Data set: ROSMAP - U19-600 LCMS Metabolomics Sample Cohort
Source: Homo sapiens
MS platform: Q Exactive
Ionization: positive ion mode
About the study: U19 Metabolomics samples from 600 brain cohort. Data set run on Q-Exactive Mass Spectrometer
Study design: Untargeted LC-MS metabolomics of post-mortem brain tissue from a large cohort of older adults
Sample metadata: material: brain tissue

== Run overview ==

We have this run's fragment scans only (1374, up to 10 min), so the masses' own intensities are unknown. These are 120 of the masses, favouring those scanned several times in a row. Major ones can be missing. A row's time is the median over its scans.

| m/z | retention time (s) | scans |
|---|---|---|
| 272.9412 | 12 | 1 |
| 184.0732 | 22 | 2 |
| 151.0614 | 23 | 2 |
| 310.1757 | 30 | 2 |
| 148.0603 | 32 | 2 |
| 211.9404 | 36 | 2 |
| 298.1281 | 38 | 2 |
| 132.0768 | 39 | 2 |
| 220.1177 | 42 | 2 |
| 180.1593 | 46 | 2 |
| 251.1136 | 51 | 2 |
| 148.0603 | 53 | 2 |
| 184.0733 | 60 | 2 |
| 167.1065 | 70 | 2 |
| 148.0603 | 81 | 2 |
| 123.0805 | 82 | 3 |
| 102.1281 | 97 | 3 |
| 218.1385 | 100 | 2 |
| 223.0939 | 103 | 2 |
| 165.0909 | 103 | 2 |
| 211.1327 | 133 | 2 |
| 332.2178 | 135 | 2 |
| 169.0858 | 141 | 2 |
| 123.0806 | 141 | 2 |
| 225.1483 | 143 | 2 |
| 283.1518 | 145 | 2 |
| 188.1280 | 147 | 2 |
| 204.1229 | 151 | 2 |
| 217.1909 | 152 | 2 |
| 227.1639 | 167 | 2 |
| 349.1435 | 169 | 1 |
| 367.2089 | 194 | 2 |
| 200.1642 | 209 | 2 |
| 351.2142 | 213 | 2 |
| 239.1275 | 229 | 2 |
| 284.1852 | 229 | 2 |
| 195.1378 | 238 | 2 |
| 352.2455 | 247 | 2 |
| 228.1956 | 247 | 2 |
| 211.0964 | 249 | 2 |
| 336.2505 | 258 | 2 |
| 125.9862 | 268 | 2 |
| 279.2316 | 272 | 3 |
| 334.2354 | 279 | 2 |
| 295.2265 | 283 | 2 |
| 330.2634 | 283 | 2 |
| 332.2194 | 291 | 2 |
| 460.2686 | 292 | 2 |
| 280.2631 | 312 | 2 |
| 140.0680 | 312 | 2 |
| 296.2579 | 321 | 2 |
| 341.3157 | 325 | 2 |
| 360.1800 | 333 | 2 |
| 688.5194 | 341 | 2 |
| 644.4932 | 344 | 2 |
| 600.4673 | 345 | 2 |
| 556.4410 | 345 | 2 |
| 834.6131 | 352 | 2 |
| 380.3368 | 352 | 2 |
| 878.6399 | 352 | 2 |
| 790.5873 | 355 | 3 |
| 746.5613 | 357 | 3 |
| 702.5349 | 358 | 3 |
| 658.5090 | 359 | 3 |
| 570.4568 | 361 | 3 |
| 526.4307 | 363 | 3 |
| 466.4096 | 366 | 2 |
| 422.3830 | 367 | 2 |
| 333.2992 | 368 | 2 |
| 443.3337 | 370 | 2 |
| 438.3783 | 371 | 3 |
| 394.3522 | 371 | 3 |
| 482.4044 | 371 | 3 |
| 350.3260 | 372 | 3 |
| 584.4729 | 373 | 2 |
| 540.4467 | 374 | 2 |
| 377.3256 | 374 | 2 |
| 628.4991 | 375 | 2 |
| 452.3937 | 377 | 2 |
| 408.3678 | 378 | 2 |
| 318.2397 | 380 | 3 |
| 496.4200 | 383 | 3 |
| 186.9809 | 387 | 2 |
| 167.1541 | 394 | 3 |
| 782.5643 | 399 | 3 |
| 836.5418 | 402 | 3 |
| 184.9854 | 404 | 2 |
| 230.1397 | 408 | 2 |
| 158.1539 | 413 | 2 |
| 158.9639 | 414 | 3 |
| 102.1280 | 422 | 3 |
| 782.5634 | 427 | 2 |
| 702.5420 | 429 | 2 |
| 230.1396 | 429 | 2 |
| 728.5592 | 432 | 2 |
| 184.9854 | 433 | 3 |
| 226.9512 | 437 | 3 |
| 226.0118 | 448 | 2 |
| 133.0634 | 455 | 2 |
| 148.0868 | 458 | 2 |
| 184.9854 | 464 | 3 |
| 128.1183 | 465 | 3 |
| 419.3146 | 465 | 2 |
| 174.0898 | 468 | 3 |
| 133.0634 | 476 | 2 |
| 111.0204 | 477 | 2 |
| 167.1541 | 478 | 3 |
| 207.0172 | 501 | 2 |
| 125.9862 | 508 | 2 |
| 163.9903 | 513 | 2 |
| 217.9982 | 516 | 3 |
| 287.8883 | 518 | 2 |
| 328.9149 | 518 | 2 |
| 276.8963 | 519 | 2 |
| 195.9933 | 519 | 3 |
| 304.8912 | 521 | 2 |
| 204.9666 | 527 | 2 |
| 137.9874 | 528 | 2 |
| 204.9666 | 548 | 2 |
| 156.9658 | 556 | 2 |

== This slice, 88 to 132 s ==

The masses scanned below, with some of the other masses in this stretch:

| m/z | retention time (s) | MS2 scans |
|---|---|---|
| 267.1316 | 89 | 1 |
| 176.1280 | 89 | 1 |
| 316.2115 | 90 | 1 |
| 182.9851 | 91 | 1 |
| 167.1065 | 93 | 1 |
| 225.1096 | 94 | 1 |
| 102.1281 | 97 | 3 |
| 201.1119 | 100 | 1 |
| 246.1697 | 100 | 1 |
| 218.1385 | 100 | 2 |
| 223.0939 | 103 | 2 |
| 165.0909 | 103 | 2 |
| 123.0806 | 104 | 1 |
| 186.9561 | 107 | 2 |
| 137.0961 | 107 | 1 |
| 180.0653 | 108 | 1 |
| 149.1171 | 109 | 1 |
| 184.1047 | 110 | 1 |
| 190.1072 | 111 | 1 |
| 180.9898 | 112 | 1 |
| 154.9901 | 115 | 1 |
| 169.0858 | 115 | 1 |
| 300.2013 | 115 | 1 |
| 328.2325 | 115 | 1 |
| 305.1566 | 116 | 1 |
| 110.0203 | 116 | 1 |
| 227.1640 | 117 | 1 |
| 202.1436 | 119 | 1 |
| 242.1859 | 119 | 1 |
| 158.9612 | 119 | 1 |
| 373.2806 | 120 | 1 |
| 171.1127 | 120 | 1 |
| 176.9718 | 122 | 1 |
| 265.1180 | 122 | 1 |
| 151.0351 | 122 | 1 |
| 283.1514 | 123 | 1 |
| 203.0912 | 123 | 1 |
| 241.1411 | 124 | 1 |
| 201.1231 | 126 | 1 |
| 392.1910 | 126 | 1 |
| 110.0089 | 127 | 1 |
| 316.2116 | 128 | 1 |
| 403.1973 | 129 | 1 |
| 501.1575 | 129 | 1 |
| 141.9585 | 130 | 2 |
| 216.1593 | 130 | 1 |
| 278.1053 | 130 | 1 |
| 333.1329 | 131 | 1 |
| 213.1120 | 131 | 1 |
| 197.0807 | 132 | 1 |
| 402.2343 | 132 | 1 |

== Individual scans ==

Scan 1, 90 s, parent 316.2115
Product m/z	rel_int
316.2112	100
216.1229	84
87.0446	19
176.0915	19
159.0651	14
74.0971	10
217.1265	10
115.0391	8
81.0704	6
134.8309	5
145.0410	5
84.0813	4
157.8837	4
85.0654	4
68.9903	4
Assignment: Likely formula C16H29NO5 ([M+H]+, ion C16H30NO5+).
Ranked candidates for C16H29NO5 [M+H]+:
COC(=O)CCC(=O)OCCN1C(C)(C)CC(O)CC1(C)C (21%)
CC1(C)CC(O)CC(C)(C)N1CCOC(=O)CCCC(=O)O (in silico) (6%)
C=C(CC(=O)OC)OOCCN1C(C)(C)CC(O)CC1(C)C (5%)
COC(=O)CCC(=O)OCCN1C(C)(C)CCC(O)C1(C)C (4%)
other (64%)
Peaks:
74.0971: C4H12N+
81.0704: C6H9+
84.0813: C5H10N+
85.0654: C5H9O+
87.0446: C4H7O2+
115.0391: C5H7O3+
159.0651: C7H11O4+
176.0915: C7H14NO4+
216.1229: C10H18NO4+
316.2112: C16H30NO5+ precursor

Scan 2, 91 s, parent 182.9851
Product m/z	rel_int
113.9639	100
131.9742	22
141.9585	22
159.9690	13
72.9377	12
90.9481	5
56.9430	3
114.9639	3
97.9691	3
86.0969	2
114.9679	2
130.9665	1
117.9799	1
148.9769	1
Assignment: Reads as inorganic or metal-containing ion.

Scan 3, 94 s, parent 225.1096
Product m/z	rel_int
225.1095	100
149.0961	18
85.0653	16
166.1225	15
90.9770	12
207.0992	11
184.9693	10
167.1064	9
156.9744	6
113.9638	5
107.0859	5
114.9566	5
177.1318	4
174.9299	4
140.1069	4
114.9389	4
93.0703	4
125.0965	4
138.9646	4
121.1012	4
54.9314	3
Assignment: The ion is C10H18NaO4+. A better scan would help confirm this.

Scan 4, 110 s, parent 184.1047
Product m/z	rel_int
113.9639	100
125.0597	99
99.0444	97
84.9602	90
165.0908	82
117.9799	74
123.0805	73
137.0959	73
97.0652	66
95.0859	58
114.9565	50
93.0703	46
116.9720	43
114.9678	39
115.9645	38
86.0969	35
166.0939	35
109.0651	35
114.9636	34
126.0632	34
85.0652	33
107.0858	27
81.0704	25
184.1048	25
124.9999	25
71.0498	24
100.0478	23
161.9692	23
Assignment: By mass alone: 107.0858 C8H11+, 86.0969 C5H12N+, 85.0652 C5H9O+. Formula: undetermined. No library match.

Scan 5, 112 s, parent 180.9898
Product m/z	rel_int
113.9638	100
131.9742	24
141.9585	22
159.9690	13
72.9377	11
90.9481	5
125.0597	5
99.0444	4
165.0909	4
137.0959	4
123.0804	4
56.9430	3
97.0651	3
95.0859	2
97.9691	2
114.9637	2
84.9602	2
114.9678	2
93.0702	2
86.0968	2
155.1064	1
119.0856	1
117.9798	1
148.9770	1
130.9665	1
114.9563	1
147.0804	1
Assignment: Reads as inorganic or metal-containing ion. A better scan would help confirm this.

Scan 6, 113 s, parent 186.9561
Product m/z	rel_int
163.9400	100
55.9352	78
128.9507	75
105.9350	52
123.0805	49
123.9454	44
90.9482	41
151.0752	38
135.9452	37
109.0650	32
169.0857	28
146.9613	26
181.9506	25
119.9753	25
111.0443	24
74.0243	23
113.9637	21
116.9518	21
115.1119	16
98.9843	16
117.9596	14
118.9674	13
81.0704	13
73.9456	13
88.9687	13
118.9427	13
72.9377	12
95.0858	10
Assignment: Reads as inorganic or metal-containing ion.

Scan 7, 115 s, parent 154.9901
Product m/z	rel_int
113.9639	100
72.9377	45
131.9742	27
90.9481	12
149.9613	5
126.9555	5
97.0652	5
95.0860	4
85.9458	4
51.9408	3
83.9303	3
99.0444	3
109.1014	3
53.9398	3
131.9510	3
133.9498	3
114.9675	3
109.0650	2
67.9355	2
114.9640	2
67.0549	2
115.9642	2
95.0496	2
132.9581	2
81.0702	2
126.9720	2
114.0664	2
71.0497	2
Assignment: Reads as inorganic or metal-containing ion.

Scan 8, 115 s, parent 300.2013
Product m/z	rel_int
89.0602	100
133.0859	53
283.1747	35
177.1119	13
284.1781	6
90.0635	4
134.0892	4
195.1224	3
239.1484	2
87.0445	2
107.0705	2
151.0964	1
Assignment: [M+NH4]+ of C12H26O7: Hexaethylene glycol, OCCOCCOCCOCCOCCOCCO. Likely class: Organooxygen compounds.
Ranked candidates for C12H26O7 [M+NH4]+:
Hexaethylene glycol, OCCOCCOCCOCCOCCOCCO (94%)
other (6%)
Peaks:
89.0602: C4H9O2+
133.0859: C6H13O3+
283.1747: C12H27O7+ loss of NH3

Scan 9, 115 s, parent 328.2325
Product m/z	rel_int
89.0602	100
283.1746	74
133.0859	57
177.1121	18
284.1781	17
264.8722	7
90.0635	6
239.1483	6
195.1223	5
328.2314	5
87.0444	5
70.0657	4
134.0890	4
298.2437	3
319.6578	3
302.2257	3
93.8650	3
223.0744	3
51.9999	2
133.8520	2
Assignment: Tentatively CCOCCOCCOCCOCCOCCOCCO (C14H30O7, [M+NH4]+). Likely class: Organooxygen compounds.
Ranked candidates for C14H30O7 [M+NH4]+:
CCOCCOCCOCCOCCOCCOCCO (61%)
other (39%)
Peaks:
87.0444: C4H7O2+
89.0602: C4H9O2+
133.0859: C6H13O3+
177.1121: C8H17O4+
195.1223: C8H19O5+
239.1483: C10H23O6+ loss of C4H11NO
283.1746: C12H27O7+ loss of C2H7N
328.2314: C14H34NO7+ precursor

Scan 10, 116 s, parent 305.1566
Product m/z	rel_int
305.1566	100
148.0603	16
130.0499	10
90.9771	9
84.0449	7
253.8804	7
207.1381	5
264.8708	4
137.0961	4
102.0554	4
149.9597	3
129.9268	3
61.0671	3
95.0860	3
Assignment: Comes out with scan 8, and together they fit one molecule, C12H26O7, as [M+NH4]+ there and [M+Na]+ here. Going by this scan only: By mass alone: 137.0961 C9H13O+, 130.0499 C5H8NO3+, 102.0554 C4H8NO2+, 95.0860 C7H11+, 84.0449 C4H6NO+. Commonly read as 84.0449 (glutamate or glutamine fragment), though other structures fit. Formula: undetermined. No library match.

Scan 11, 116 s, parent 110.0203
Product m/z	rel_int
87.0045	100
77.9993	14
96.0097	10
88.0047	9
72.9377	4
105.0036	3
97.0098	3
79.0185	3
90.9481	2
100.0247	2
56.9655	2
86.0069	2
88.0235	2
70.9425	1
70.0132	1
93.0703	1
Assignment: Reads as inorganic or metal-containing ion. A better scan would help confirm this.

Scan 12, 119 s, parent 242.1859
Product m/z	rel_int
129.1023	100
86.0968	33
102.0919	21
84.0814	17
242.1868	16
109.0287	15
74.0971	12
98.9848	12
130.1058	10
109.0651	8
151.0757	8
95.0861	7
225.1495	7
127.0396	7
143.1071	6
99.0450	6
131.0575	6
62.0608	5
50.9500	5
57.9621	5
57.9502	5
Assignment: By mass alone: 143.1071 C8H15O2+, 129.1023 C6H13N2O+, 109.0651 C7H9O+, 102.0919 C5H12NO+, 95.0861 C7H11+, 86.0968 C5H12N+, 84.0814 C5H10N+. Commonly read as 86.0968 (leucine or isoleucine immonium), 84.0814 (lysine or pipecolate immonium), though other structures fit. Ranked ion formulas (unconfirmed): C12H24N3O2+ 0.39. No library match.

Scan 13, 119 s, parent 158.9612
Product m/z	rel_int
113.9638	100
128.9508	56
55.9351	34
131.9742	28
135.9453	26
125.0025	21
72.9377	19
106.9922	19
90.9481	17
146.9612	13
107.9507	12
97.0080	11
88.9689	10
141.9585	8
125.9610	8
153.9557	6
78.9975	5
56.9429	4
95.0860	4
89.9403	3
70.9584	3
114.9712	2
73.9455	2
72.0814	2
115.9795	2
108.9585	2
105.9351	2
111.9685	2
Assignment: Reads as inorganic or metal-containing ion.

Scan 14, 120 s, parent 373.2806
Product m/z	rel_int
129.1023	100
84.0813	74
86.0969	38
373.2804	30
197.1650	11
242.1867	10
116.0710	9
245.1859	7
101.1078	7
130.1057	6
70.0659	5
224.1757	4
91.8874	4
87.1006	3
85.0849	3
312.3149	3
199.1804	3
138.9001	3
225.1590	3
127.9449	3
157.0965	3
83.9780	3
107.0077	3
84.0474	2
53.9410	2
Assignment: Tentatively Leu-Lys-Leu, CC(C)CC(N)C(=O)NC(CCCCN)C(=O)NC(CC(C)C)C(=O)O or a related isomer (C18H36N4O4, [M+H]+).
Peaks:
70.0659: C4H8N+
84.0813: C5H10N+
86.0969: C5H12N+
101.1078: C5H13N2+
116.0710: C5H10NO2+
129.1023: C6H13N2O+
197.1650: C11H21N2O+
224.1757: C12H22N3O+
242.1867: C12H24N3O2+
245.1859: C12H25N2O3+
373.2804: C18H37N4O4+ precursor

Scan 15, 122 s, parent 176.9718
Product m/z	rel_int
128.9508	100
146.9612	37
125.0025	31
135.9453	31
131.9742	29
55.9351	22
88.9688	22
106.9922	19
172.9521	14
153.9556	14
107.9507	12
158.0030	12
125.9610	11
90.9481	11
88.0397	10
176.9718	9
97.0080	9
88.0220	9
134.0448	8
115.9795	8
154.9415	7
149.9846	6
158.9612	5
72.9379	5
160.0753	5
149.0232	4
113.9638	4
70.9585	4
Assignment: Reads as inorganic or metal-containing ion.

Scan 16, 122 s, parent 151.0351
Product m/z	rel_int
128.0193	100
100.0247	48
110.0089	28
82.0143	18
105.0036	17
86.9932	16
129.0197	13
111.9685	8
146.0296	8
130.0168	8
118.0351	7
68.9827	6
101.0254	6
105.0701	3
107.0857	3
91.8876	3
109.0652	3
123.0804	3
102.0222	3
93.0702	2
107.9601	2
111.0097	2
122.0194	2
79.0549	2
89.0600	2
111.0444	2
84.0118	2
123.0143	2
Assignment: Probably not a sample metabolite as such: magnesium adduct ion, MgC5H7N2O2+.

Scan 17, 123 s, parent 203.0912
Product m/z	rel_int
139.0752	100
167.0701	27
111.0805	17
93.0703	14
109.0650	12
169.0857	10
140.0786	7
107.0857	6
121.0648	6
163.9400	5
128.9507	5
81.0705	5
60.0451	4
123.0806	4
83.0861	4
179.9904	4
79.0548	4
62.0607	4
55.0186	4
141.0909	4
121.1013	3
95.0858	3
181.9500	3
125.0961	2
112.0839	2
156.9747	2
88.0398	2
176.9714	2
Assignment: Likely formula C9H14O5 ([M+H]+, ion C9H15O5+).
Peaks:
81.0705: C6H9+
83.0861: C6H11+
93.0703: C7H9+
107.0857: C8H11+ loss of CH4O5
109.0650: C7H9O+ loss of C2H6O4
111.0805: C7H11O+ loss of C2H4O4
121.0648: C8H9O+
123.0806: C8H11O+ loss of CH4O4
139.0752: C8H11O2+ loss of CH2O2 + H2O
167.0701: C9H11O3+ loss of 2 H2O

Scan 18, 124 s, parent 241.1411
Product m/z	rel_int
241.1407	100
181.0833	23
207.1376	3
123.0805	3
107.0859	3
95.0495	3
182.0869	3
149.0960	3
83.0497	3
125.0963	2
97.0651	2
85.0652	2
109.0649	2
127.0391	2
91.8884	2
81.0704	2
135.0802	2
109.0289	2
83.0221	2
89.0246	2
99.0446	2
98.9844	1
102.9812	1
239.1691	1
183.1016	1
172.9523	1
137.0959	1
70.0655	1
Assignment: Tentative composition C11H22NaO4+.
Ranked candidates for C11H22O4 [M+Na]+:
4-methoxy-2,4-dimethyl-6-propan-2-yloxyoxan-3-ol, COC1(C)CC(OC(C)C)OC(C)C1O (5%)
2-(hydroxymethyl)-4,5-dimethyl-6-propan-2-yloxyoxan-3-ol, CC(C)OC1OC(CO)C(O)C(C)C1C (5%)
other (90%)
Peaks:
81.0704: C6H9+
83.0497: C5H7O+
85.0652: C5H9O+
95.0495: C6H7O+
97.0651: C6H9O+
99.0446: C5H7O2+
107.0859: C8H11+
109.0649: C7H9O+
123.0805: C8H11O+
125.0963: C8H13O+
135.0802: C9H11O+
137.0959: C9H13O+
149.0960: C10H13O+
181.0833: C8H14NaO3+ loss of C3H8O
241.1407: C11H22NaO4+ precursor

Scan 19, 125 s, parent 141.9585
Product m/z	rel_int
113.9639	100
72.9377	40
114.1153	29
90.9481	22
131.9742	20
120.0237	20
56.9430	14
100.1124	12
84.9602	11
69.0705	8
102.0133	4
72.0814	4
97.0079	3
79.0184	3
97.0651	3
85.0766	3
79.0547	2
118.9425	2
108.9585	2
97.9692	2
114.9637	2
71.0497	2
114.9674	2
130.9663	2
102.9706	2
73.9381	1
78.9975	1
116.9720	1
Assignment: Reads as inorganic or metal-containing ion.

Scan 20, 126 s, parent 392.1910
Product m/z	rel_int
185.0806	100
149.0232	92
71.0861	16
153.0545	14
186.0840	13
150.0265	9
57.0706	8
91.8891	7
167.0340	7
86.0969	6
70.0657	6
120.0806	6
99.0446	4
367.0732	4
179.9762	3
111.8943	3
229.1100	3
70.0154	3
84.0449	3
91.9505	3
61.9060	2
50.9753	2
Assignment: Tentative composition C17H30NO9+.
Peaks:
57.0706: C4H9+
71.0861: C5H11+
99.0446: C5H7O2+
149.0232: C8H5O3+
153.0545: C8H9O3+
167.0340: C8H7O4+
185.0806: C9H13O4+

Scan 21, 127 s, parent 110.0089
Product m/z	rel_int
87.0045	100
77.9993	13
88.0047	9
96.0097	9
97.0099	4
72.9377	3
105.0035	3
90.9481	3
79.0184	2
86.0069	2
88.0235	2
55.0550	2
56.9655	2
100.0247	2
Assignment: Probably not a sample metabolite as such: magnesium adduct ion, MgC3H4NO2+.

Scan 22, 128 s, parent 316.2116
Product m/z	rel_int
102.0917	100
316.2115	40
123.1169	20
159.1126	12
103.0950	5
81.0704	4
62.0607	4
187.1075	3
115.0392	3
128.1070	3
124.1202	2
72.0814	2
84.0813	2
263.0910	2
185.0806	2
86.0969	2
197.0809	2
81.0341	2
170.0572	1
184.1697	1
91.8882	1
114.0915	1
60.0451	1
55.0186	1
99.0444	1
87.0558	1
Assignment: Likely formula C16H29NO5 ([M+H]+, ion C16H30NO5+).
Ranked candidates for C16H29NO5 [M+H]+:
COC(=O)CCC(=O)OCCN1C(C)(C)CC(O)CC1(C)C (11%)
CC1(C)CC(OC(=O)CCCC(=O)O)CC(C)(C)N1CCO (in silico) (3%)
COC(=O)CCC(=O)OC1CC(C)(C)N(CCO)C(C)(C)C1 (in silico) (3%)
other (83%)
Peaks:
81.0704: C6H9+
102.0917: C5H12NO+
123.1169: C9H15+
316.2115: C16H30NO5+ precursor

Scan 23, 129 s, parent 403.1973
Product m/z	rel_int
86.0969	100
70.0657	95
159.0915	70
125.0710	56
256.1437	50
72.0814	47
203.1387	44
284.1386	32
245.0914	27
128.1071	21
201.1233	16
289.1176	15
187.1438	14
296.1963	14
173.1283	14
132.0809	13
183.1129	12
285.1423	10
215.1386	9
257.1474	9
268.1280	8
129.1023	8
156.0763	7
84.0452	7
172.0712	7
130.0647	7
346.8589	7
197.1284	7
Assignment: [M+H]+ of C20H26N4O5; probably CC(O)C(NC(=O)C(Cc1c[nH]c2ccccc12)NC(=O)C1CCCN1)C(=O)O or a near isomer. Likely class: Carboxylic acids and derivatives.
Peaks:
70.0657: C4H8N+
72.0814: C4H10N+
84.0452: C4H6NO+
86.0969: C5H12N+
125.0710: C6H9N2O+
128.1071: C7H14NO+
129.1023: C6H13N2O+
130.0647: C9H8N+
132.0809: C9H10N+
156.0763: C6H10N3O2+
159.0915: C10H11N2+
172.0712: C6H10N3O3+
173.1283: C8H17N2O2+
183.1129: C9H15N2O2+
187.1438: C9H19N2O2+
197.1284: C10H17N2O2+
201.1233: C9H17N2O3+
203.1387: C9H19N2O3+
215.1386: C10H19N2O3+

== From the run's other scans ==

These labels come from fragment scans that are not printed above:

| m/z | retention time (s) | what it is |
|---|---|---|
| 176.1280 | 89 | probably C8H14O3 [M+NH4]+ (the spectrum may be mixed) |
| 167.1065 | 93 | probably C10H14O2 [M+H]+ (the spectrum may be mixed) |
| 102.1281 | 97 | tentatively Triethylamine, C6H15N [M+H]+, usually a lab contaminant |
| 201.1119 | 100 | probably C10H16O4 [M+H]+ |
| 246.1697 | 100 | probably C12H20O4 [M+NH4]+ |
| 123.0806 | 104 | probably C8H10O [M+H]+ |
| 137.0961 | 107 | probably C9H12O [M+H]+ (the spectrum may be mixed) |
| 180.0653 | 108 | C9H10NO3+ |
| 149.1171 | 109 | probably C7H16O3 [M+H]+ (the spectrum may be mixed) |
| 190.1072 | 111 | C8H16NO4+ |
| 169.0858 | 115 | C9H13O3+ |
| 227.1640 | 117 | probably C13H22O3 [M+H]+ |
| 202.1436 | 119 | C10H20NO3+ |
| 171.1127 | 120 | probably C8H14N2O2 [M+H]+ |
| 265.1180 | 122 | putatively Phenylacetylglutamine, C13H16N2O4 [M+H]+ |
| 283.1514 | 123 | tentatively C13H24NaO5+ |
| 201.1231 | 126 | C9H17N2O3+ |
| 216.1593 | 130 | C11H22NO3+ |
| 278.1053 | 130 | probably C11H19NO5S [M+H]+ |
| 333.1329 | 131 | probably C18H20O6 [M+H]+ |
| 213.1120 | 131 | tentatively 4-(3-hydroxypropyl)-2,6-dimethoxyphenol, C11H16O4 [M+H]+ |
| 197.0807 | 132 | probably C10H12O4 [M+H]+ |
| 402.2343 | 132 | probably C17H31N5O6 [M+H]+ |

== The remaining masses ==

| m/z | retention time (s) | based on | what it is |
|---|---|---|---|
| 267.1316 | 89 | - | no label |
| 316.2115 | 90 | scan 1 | probably C16H29NO5 [M+H]+ |
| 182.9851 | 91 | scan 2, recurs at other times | probably an inorganic or metal-containing ion (perhaps background, or a peak's tail) |
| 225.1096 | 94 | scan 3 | probably C10H18NaO4+ |
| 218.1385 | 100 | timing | probably [M+NH4]+ of the molecule that gives 201.1119 (C10H16O4) |
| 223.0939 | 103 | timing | probably [M+Na]+ of the molecule that gives 201.1119 (C10H16O4) |
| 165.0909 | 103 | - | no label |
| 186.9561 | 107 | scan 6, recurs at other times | probably an inorganic or metal-containing ion (perhaps background, or a peak's tail) |
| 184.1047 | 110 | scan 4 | no label |
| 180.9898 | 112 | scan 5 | probably an inorganic or metal-containing ion |
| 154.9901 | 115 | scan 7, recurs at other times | probably an inorganic or metal-containing ion (perhaps background, or a peak's tail) |
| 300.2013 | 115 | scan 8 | Hexaethylene glycol, C12H26O7 [M+NH4]+, usually a lab contaminant |
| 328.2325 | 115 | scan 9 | tentatively CCOCCOCCOCCOCCOCCOCCO, C14H30O7 [M+NH4]+, usually a lab contaminant |
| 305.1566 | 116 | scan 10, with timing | probably [M+Na]+ of the molecule that gives 300.2013 (Hexaethylene glycol), usually a lab contaminant |
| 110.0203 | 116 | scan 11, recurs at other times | probably an inorganic or metal-containing ion (perhaps background, or a peak's tail) |
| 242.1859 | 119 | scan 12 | no label |
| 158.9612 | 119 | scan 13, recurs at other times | probably an inorganic or metal-containing ion (perhaps background, or a peak's tail) |
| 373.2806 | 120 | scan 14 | tentatively Leu-Lys-Leu or an isomer, C18H36N4O4 [M+H]+ |
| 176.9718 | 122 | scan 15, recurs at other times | probably an inorganic or metal-containing ion (perhaps background, or a peak's tail) |
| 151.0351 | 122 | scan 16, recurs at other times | probably a magnesium adduct ion (perhaps background, or a peak's tail) |
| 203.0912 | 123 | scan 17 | probably C9H14O5 [M+H]+ |
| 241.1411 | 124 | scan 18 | tentatively C11H22NaO4+ |
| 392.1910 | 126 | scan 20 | tentatively C17H30NO9+ |
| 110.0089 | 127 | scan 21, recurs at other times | probably a magnesium adduct ion (perhaps background, or a peak's tail) |
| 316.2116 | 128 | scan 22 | probably C16H29NO5 [M+H]+ |
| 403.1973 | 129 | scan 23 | likely CC(O)C(NC(=O)C(Cc1c[nH]c2ccccc12)NC(=O)C1CCCN1)C(=O)O or an isomer, C20H26N4O5 [M+H]+ |
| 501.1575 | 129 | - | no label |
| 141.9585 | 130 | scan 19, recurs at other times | probably an inorganic or metal-containing ion (perhaps background, or a peak's tail) |

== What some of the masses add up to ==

- At 100 s, 3 masses probably come from one molecule, C10H16O4: 201.1119 [M+H]+, 223.0939 [M+Na]+ and 218.1385 [M+NH4]+.
- At 115 s, 2 masses probably come from one molecule, Hexaethylene glycol (C12H26O7), usually a lab contaminant: 300.2013 [M+NH4]+ and 305.1566 [M+Na]+.